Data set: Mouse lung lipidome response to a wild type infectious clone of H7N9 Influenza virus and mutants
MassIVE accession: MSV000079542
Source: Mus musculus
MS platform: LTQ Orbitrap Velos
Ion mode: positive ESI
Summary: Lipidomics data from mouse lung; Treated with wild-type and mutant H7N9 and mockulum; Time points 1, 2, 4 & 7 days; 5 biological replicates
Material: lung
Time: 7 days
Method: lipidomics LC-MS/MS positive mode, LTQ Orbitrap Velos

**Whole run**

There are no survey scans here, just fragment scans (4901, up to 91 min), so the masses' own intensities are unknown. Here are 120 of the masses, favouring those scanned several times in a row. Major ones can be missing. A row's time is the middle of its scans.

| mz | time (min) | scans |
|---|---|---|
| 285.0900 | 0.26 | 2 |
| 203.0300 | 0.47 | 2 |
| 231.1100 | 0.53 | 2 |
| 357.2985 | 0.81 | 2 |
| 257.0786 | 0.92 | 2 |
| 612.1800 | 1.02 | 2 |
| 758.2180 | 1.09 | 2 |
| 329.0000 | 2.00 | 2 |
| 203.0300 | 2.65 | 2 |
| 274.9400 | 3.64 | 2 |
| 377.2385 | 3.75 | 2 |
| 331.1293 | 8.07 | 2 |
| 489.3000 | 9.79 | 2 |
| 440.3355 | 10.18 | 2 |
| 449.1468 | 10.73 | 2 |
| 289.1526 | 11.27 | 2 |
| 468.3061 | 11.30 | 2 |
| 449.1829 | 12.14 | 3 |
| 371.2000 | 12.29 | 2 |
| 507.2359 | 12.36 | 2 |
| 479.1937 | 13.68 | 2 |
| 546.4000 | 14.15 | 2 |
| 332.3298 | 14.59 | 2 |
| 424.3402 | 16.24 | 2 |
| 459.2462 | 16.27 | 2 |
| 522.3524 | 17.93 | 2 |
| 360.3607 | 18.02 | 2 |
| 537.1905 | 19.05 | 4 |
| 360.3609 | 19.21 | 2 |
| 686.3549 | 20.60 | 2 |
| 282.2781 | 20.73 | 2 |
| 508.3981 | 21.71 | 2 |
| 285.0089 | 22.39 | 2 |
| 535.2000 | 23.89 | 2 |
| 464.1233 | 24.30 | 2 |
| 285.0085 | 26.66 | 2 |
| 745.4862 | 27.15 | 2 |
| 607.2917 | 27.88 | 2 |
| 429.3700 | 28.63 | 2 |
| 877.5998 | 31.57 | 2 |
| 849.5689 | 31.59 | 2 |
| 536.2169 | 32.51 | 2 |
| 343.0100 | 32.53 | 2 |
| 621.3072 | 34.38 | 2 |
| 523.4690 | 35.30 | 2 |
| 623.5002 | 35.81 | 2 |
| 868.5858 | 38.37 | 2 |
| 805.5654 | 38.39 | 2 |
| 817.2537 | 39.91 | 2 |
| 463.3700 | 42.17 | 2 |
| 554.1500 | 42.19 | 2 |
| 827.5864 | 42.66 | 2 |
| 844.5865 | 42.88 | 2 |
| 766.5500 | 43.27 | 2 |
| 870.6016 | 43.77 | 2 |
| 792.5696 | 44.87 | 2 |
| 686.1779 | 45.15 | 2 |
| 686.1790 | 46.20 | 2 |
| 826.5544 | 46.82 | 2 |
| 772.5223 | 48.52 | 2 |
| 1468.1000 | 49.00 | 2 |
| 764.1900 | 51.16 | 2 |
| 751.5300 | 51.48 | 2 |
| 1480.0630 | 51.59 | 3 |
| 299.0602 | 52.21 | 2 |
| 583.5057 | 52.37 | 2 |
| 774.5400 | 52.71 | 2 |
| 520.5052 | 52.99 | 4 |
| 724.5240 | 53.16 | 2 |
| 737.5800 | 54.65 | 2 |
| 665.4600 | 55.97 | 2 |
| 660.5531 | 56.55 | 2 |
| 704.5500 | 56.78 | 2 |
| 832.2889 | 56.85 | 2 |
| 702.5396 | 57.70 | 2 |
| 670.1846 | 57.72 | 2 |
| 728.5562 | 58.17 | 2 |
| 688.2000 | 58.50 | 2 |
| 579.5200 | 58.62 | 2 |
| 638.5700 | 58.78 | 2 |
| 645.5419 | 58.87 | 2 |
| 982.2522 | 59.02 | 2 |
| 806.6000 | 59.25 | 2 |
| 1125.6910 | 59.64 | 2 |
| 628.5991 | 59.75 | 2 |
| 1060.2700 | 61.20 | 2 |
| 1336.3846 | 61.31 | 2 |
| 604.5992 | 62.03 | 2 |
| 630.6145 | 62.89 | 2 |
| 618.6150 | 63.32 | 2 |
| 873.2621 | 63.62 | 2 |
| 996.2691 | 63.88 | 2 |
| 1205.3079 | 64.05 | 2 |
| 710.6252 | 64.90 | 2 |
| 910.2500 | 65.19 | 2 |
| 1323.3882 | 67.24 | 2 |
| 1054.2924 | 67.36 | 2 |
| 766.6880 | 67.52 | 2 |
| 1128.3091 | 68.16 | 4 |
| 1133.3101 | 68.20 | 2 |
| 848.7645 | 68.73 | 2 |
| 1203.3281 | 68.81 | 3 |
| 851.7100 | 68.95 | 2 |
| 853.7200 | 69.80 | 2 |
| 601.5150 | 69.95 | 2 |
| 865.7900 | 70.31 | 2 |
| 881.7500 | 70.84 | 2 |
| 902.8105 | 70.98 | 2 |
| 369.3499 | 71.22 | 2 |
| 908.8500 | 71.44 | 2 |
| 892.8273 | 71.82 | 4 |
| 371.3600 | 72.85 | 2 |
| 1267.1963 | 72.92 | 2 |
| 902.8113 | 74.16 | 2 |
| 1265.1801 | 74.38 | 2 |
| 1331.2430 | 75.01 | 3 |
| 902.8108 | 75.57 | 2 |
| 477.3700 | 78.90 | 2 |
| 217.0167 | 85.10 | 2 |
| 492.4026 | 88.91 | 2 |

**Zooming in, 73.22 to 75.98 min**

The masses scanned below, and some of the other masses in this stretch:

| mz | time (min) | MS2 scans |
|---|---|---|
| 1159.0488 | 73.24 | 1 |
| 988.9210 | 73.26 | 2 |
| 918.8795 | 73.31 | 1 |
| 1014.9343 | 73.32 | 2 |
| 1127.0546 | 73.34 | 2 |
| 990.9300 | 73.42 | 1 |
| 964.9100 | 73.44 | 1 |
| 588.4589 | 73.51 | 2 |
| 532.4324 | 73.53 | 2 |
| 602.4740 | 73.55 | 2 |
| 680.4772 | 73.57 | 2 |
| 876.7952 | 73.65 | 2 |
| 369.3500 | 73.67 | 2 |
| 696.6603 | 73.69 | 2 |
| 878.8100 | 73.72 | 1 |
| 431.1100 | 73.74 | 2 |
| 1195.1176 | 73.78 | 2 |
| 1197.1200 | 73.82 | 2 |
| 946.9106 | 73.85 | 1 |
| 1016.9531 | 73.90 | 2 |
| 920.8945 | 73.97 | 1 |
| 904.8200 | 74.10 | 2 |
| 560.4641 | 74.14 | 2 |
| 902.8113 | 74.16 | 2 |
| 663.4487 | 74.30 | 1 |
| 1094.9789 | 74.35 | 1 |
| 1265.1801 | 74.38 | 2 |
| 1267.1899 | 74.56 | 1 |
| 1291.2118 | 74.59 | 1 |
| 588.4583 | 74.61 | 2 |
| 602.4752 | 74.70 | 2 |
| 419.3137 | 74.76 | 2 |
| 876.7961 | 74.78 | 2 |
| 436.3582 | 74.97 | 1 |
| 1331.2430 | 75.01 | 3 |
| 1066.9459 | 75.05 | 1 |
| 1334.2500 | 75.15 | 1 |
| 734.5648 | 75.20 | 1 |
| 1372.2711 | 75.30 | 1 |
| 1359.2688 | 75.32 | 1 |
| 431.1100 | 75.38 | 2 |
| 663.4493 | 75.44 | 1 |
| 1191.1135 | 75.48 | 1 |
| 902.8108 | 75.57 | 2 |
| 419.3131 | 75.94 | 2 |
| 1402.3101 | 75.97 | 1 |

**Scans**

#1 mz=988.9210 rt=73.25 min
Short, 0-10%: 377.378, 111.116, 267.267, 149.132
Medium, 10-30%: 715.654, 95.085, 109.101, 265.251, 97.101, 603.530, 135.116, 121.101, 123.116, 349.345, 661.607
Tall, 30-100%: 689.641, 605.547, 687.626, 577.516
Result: triacylglycerol; TG 60:2; C63H118O6; [M+NH4]+. Only the total of carbons and double bonds is known.
Peak assignments: 95.085 = C7H11+; 97.101 = C7H13+; 109.101 = C8H13+; 111.116 = C8H15+; 121.101 = C9H13+; 123.116 = C9H15+; 135.116 = C10H15+; 149.132 = C11H17+; 265.251 = C18H33O+; 267.267 = C18H35O+; 349.345 = C24H45O+; 577.516 = C37H69O4+; 603.530 = C39H71O4+; 605.547 = C39H73O4+; 687.626 = C45H83O4+; 689.641 = C45H85O4+; 715.654 = C47H87O4+

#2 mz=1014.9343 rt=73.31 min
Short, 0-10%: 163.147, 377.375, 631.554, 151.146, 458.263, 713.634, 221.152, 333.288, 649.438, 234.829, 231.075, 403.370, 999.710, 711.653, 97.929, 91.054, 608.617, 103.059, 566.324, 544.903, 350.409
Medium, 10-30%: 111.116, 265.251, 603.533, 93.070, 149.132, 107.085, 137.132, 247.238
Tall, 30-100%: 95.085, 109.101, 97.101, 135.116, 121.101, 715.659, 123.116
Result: Lipid: TG 62:3 (C65H120O6, [M+NH4]+). Sum composition; the individual chains are not resolved.
Peak assignments: 91.054 = C7H7+; 93.070 = C7H9+; 95.085 = C7H11+; 97.101 = C7H13+; 107.085 = C8H11+; 109.101 = C8H13+; 111.116 = C8H15+; 121.101 = C9H13+; 123.116 = C9H15+; 135.116 = C10H15+; 137.132 = C10H17+; 149.132 = C11H17+; 163.147 = C12H19+; 265.251 = C18H33O+; 377.375 = C26H49O+; 603.533 = C39H71O4+; 715.659 = C47H87O4+

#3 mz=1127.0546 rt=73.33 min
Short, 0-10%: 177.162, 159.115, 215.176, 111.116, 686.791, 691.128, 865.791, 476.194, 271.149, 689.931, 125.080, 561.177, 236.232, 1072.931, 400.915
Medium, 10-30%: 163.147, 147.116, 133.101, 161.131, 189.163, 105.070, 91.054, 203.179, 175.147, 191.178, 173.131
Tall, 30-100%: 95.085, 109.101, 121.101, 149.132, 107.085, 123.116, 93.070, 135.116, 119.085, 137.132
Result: Tentative composition C80H136NO+. Estimated probability 0.62.
Chance of each structure for C80H132O [M+NH4]+: Dolichol-16, CC(C)=CCCC(C)=CCCC(C)=CCCC(C)=CCCC(C)=CCCC(C)=CCCC(C)=CCCC(C)=CCCC(C)=CCCC(C)=CCCC(C)=CCCC(C)=CCCC(C)=CCCC(C)=CCCC(C)=CCCC(C)CCO: 0.29; something else: 0.71
Peak assignments: 91.054 = C7H7+; 93.070 = C7H9+; 95.085 = C7H11+; 105.070 = C8H9+; 107.085 = C8H11+; 109.101 = C8H13+; 111.116 = C8H15+; 119.085 = C9H11+; 121.101 = C9H13+; 123.116 = C9H15+; 133.101 = C10H13+; 135.116 = C10H15+; 137.132 = C10H17+; 147.116 = C11H15+; 149.132 = C11H17+; 159.115 = C12H15+; 161.131 = C12H17+; 163.147 = C12H19+; 173.131 = C13H17+; 175.147 = C13H19+; 189.163 = C14H21+; 191.178 = C14H23+; 203.179 = C15H23+

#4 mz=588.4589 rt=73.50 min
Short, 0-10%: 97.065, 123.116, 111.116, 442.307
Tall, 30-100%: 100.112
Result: Tentative composition C36H62NO5+. A better scan would help confirm this. Estimated probability 0.78.
Peak assignments: 97.065 = C6H9O+; 100.112 = C6H14N+; 111.116 = C8H15+; 123.116 = C9H15+

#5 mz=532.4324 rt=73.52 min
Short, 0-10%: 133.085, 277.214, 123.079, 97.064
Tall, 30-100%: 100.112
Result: Tentative composition C33H58NO4+. A better scan would help confirm this. Estimated probability 0.74.
Peak assignments: 97.064 = C6H9O+; 123.079 = C8H11O+

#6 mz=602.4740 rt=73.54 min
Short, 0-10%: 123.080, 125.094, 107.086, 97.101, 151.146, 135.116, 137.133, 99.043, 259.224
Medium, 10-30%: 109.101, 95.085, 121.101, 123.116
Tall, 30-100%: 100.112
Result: Tentative composition C37H64NO5+. A better scan would help confirm this. Estimated probability 0.76.
Peak assignments: 95.085 = C7H11+; 97.101 = C7H13+; 99.043 = C5H7O2+; 100.112 = C6H14N+; 107.086 = C8H11+; 109.101 = C8H13+; 121.101 = C9H13+; 123.080 = C8H11O+; 123.116 = C9H15+; 135.116 = C10H15+; 137.133 = C10H17+

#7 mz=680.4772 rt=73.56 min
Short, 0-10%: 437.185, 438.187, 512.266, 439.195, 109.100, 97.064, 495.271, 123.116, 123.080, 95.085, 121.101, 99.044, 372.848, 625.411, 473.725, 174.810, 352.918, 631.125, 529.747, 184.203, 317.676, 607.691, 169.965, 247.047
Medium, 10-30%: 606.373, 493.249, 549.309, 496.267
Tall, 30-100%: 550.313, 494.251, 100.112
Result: Fragments with one fitting formula: 123.116 C9H15+, 123.080 C8H11O+, 121.101 C9H13+, 109.100 C8H13+, 100.112 C6H14N+, 99.044 C5H7O2+, 95.085 C7H11+. No formula scored well. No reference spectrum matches.

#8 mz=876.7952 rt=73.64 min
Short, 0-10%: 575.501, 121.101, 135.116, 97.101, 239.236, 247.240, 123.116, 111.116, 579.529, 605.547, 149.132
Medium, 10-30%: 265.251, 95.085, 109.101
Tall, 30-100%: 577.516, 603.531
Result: Lipid: TG 52:2 (C55H102O6, [M+NH4]+). Sum composition; the individual chains are not resolved.
Peak assignments: 95.085 = C7H11+; 97.101 = C7H13+; 109.101 = C8H13+; 111.116 = C8H15+; 121.101 = C9H13+; 123.116 = C9H15+; 135.116 = C10H15+; 149.132 = C11H17+; 239.236 = C16H31O+; 247.240 = C18H31+; 265.251 = C18H33O+; 575.501 = C37H67O4+; 577.516 = C37H69O4+; 603.531 = C39H71O4+; 605.547 = C39H73O4+

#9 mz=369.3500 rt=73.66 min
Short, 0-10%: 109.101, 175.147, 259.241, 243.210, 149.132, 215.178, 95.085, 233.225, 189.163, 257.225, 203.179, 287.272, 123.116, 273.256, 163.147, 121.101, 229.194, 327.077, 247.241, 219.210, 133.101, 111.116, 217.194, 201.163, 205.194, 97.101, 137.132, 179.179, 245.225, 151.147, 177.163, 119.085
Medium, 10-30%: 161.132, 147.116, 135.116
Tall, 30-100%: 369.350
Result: Composition C27H45+; not identified further. Estimated probability 1.00. Likely class: Steroids and steroid derivatives.
Peak assignments: 95.085 = C7H11+; 97.101 = C7H13+; 109.101 = C8H13+; 111.116 = C8H15+; 119.085 = C9H11+; 121.101 = C9H13+; 123.116 = C9H15+; 133.101 = C10H13+; 135.116 = C10H15+; 137.132 = C10H17+; 147.116 = C11H15+; 149.132 = C11H17+; 151.147 = C11H19+; 161.132 = C12H17+; 163.147 = C12H19+; 175.147 = C13H19+ (C14H26 lost); 177.163 = C13H21+ (C14H24 lost); 179.179 = C13H23+ (C14H22 lost); 189.163 = C14H21+ (C13H24 lost); 201.163 = C15H21+ (C12H24 lost); 203.179 = C15H23+ (C12H22 lost); 205.194 = C15H25+ (C12H20 lost); 215.178 = C16H23+ (C11H22 lost); 217.194 = C16H25+ (C11H20 lost); 219.210 = C16H27+ (C11H18 lost); 229.194 = C17H25+ (C10H20 lost); 233.225 = C17H29+ (C10H16 lost); 243.210 = C18H27+ (C9H18 lost); 245.225 = C18H29+ (C9H16 lost); 247.241 = C18H31+ (C9H14 lost); 257.225 = C19H29+ (C8H16 lost); 259.241 = C19H31+ (C8H14 lost); 273.256 = C20H33+ (C7H12 lost); 287.272 = C21H35+ (C6H10 lost); 369.350 = C27H45+ precursor

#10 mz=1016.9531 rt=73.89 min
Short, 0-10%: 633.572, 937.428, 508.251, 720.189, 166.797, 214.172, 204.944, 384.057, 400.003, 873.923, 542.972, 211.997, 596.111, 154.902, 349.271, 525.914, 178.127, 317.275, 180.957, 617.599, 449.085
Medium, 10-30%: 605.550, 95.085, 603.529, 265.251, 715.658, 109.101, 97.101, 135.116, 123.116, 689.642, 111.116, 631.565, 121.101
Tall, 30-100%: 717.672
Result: [M+NH4]+ of TG 62:2, C65H122O6 (rule-based lipid annotation). Sum composition; the individual chains are not resolved.
Peak assignments: 95.085 = C7H11+; 97.101 = C7H13+; 109.101 = C8H13+; 111.116 = C8H15+; 121.101 = C9H13+; 123.116 = C9H15+; 135.116 = C10H15+; 265.251 = C18H33O+; 349.271 = C22H37O3+; 605.550 = C39H73O4+; 631.565 = C41H75O4+; 689.642 = C45H85O4+; 715.658 = C47H87O4+; 717.672 = C47H89O4+

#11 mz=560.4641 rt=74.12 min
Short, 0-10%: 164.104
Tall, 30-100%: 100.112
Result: Composition C35H62NO4+; not identified further. Estimated probability 0.92.
Peak assignments: 100.112 = C6H14N+

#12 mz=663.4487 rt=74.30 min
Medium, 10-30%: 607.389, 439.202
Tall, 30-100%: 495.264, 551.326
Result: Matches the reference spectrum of Tris(2,4-di-tert-butylphenyl)phosphate. Formula C42H63O4P, ion [M+H]+, structure CC(C)(C)c1ccc(OP(=O)(Oc2ccc(C(C)(C)C)cc2C(C)(C)C)Oc2ccc(C(C)(C)C)cc2C(C)(C)C)c(C(C)(C)C)c1. Class: Organic acids and derivatives > Organic phosphoric acids and derivatives.
Peak assignments: 439.202 = C26H32O4P+; 495.264 = C30H40O4P+ (C12H24 lost); 551.326 = C34H48O4P+ (C8H16 lost); 607.389 = C38H56O4P+ (C4H8 lost)

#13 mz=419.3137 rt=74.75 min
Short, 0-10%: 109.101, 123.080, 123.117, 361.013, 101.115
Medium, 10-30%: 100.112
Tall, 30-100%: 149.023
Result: C26H43O4+; most likely C26H42O4 as [M+H]+. No structure assigned. Estimated probability 0.96. Likely class: Benzene and substituted derivatives.
Peak assignments: 109.101 = C8H13+; 123.080 = C8H11O+; 123.117 = C9H15+; 149.023 = C8H5O3+

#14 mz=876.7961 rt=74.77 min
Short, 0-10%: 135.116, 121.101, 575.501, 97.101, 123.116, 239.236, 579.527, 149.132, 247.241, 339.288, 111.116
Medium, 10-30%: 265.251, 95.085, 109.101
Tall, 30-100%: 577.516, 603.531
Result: Lipid: TG 52:2 (C55H102O6, [M+NH4]+). Sum composition; the individual chains are not resolved.
Peak assignments: 95.085 = C7H11+; 97.101 = C7H13+; 109.101 = C8H13+; 111.116 = C8H15+; 121.101 = C9H13+; 123.116 = C9H15+; 135.116 = C10H15+; 149.132 = C11H17+; 239.236 = C16H31O+; 247.241 = C18H31+; 265.251 = C18H33O+; 339.288 = C21H39O3+; 575.501 = C37H67O4+; 577.516 = C37H69O4+; 603.531 = C39H71O4+

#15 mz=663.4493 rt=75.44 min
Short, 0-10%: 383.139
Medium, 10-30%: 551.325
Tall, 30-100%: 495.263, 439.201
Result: Neutral formula C42H63O4P ([M+H]+); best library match Tris(2,4-di-tert-butylphenyl)phosphate, SMILES CC(C)(C)c1ccc(OP(=O)(Oc2ccc(C(C)(C)C)cc2C(C)(C)C)Oc2ccc(C(C)(C)C)cc2C(C)(C)C)c(C(C)(C)C)c1. (Organic phosphoric acids and derivatives).
Peak assignments: 383.139 = C22H24O4P+; 439.201 = C26H32O4P+; 495.263 = C30H40O4P+ (C12H24 lost); 551.325 = C34H48O4P+ (C8H16 lost)

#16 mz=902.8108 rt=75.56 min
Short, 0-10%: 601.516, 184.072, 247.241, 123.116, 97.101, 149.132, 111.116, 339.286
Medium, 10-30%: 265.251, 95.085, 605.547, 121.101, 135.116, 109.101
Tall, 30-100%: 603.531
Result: [M+NH4]+ of TG 54:3, C57H104O6 (rule-based lipid annotation). Sum composition; the individual chains are not resolved.
Peak assignments: 95.085 = C7H11+; 97.101 = C7H13+; 109.101 = C8H13+; 111.116 = C8H15+; 121.101 = C9H13+; 123.116 = C9H15+; 135.116 = C10H15+; 149.132 = C11H17+; 247.241 = C18H31+; 265.251 = C18H33O+; 601.516 = C39H69O4+; 603.531 = C39H71O4+; 605.547 = C39H73O4+

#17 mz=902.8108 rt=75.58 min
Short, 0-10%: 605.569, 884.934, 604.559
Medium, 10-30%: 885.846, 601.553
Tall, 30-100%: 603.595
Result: Composition C57H108NO6+; not identified further. Estimated probability 0.98. Likely class: Glycerolipids.
Peak assignments: 601.553 = C40H73O3+

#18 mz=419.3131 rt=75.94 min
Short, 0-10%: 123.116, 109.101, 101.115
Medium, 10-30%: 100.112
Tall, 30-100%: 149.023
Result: C26H43O4+; most likely C26H42O4 as [M+H]+. No structure assigned. Estimated probability 0.97. Likely class: Benzene and substituted derivatives.
Peak assignments: 109.101 = C8H13+; 123.116 = C9H15+; 149.023 = C8H5O3+

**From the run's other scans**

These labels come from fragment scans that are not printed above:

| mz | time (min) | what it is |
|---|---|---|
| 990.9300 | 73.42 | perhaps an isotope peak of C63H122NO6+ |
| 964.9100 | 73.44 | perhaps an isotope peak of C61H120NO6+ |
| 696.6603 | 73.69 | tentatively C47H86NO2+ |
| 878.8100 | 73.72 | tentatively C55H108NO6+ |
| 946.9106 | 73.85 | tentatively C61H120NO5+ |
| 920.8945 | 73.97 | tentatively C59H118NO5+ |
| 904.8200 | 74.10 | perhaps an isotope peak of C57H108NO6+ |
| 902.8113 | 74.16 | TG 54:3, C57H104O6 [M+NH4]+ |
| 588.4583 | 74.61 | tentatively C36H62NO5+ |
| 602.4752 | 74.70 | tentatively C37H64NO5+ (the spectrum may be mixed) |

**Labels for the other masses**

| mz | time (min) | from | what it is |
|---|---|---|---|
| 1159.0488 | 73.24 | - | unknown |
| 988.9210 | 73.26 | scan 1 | TG 60:2, C63H118O6 [M+NH4]+ |
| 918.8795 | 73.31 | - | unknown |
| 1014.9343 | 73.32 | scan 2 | TG 62:3, C65H120O6 [M+NH4]+ |
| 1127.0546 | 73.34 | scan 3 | tentatively C80H136NO+ |
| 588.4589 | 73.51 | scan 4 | tentatively C36H62NO5+ |
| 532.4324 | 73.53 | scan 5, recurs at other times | tentatively C33H58NO4+ (perhaps background, or a peak's tail) |
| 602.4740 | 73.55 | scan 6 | tentatively C37H64NO5+ |
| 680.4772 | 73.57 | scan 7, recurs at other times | unknown (perhaps background, or a peak's tail) |
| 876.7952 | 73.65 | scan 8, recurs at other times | TG 52:2, C55H102O6 [M+NH4]+ (perhaps background, or a peak's tail) |
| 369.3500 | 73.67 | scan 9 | C27H45+ |
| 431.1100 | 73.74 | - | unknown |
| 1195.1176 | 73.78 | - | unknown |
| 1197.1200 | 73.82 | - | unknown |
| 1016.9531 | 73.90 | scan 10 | TG 62:2, C65H122O6 [M+NH4]+ |
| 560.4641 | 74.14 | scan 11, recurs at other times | C35H62NO4+ (perhaps background, or a peak's tail) |
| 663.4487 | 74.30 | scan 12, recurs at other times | putatively Tris(2,4-di-tert-butylphenyl)phosphate, C42H63O4P [M+H]+, usually a lab contaminant (perhaps background, or a peak's tail) |
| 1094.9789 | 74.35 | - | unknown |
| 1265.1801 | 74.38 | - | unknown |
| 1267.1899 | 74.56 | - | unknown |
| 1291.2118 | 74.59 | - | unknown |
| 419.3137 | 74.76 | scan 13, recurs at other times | probably C26H42O4 [M+H]+ (perhaps background, or a peak's tail) |
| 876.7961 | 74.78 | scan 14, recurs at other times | TG 52:2, C55H102O6 [M+NH4]+ (perhaps background, or a peak's tail) |
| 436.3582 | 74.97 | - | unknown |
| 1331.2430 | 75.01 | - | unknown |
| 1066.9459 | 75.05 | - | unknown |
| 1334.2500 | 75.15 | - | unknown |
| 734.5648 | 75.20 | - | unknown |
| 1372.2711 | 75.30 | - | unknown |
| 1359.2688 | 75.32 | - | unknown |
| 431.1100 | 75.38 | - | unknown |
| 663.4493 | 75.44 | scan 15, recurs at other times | putatively Tris(2,4-di-tert-butylphenyl)phosphate, C42H63O4P [M+H]+, usually a lab contaminant (perhaps background, or a peak's tail) |
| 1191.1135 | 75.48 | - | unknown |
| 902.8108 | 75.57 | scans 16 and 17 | TG 54:3, C57H104O6 [M+NH4]+ |
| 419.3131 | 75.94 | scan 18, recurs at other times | probably C26H42O4 [M+H]+ (perhaps background, or a peak's tail) |
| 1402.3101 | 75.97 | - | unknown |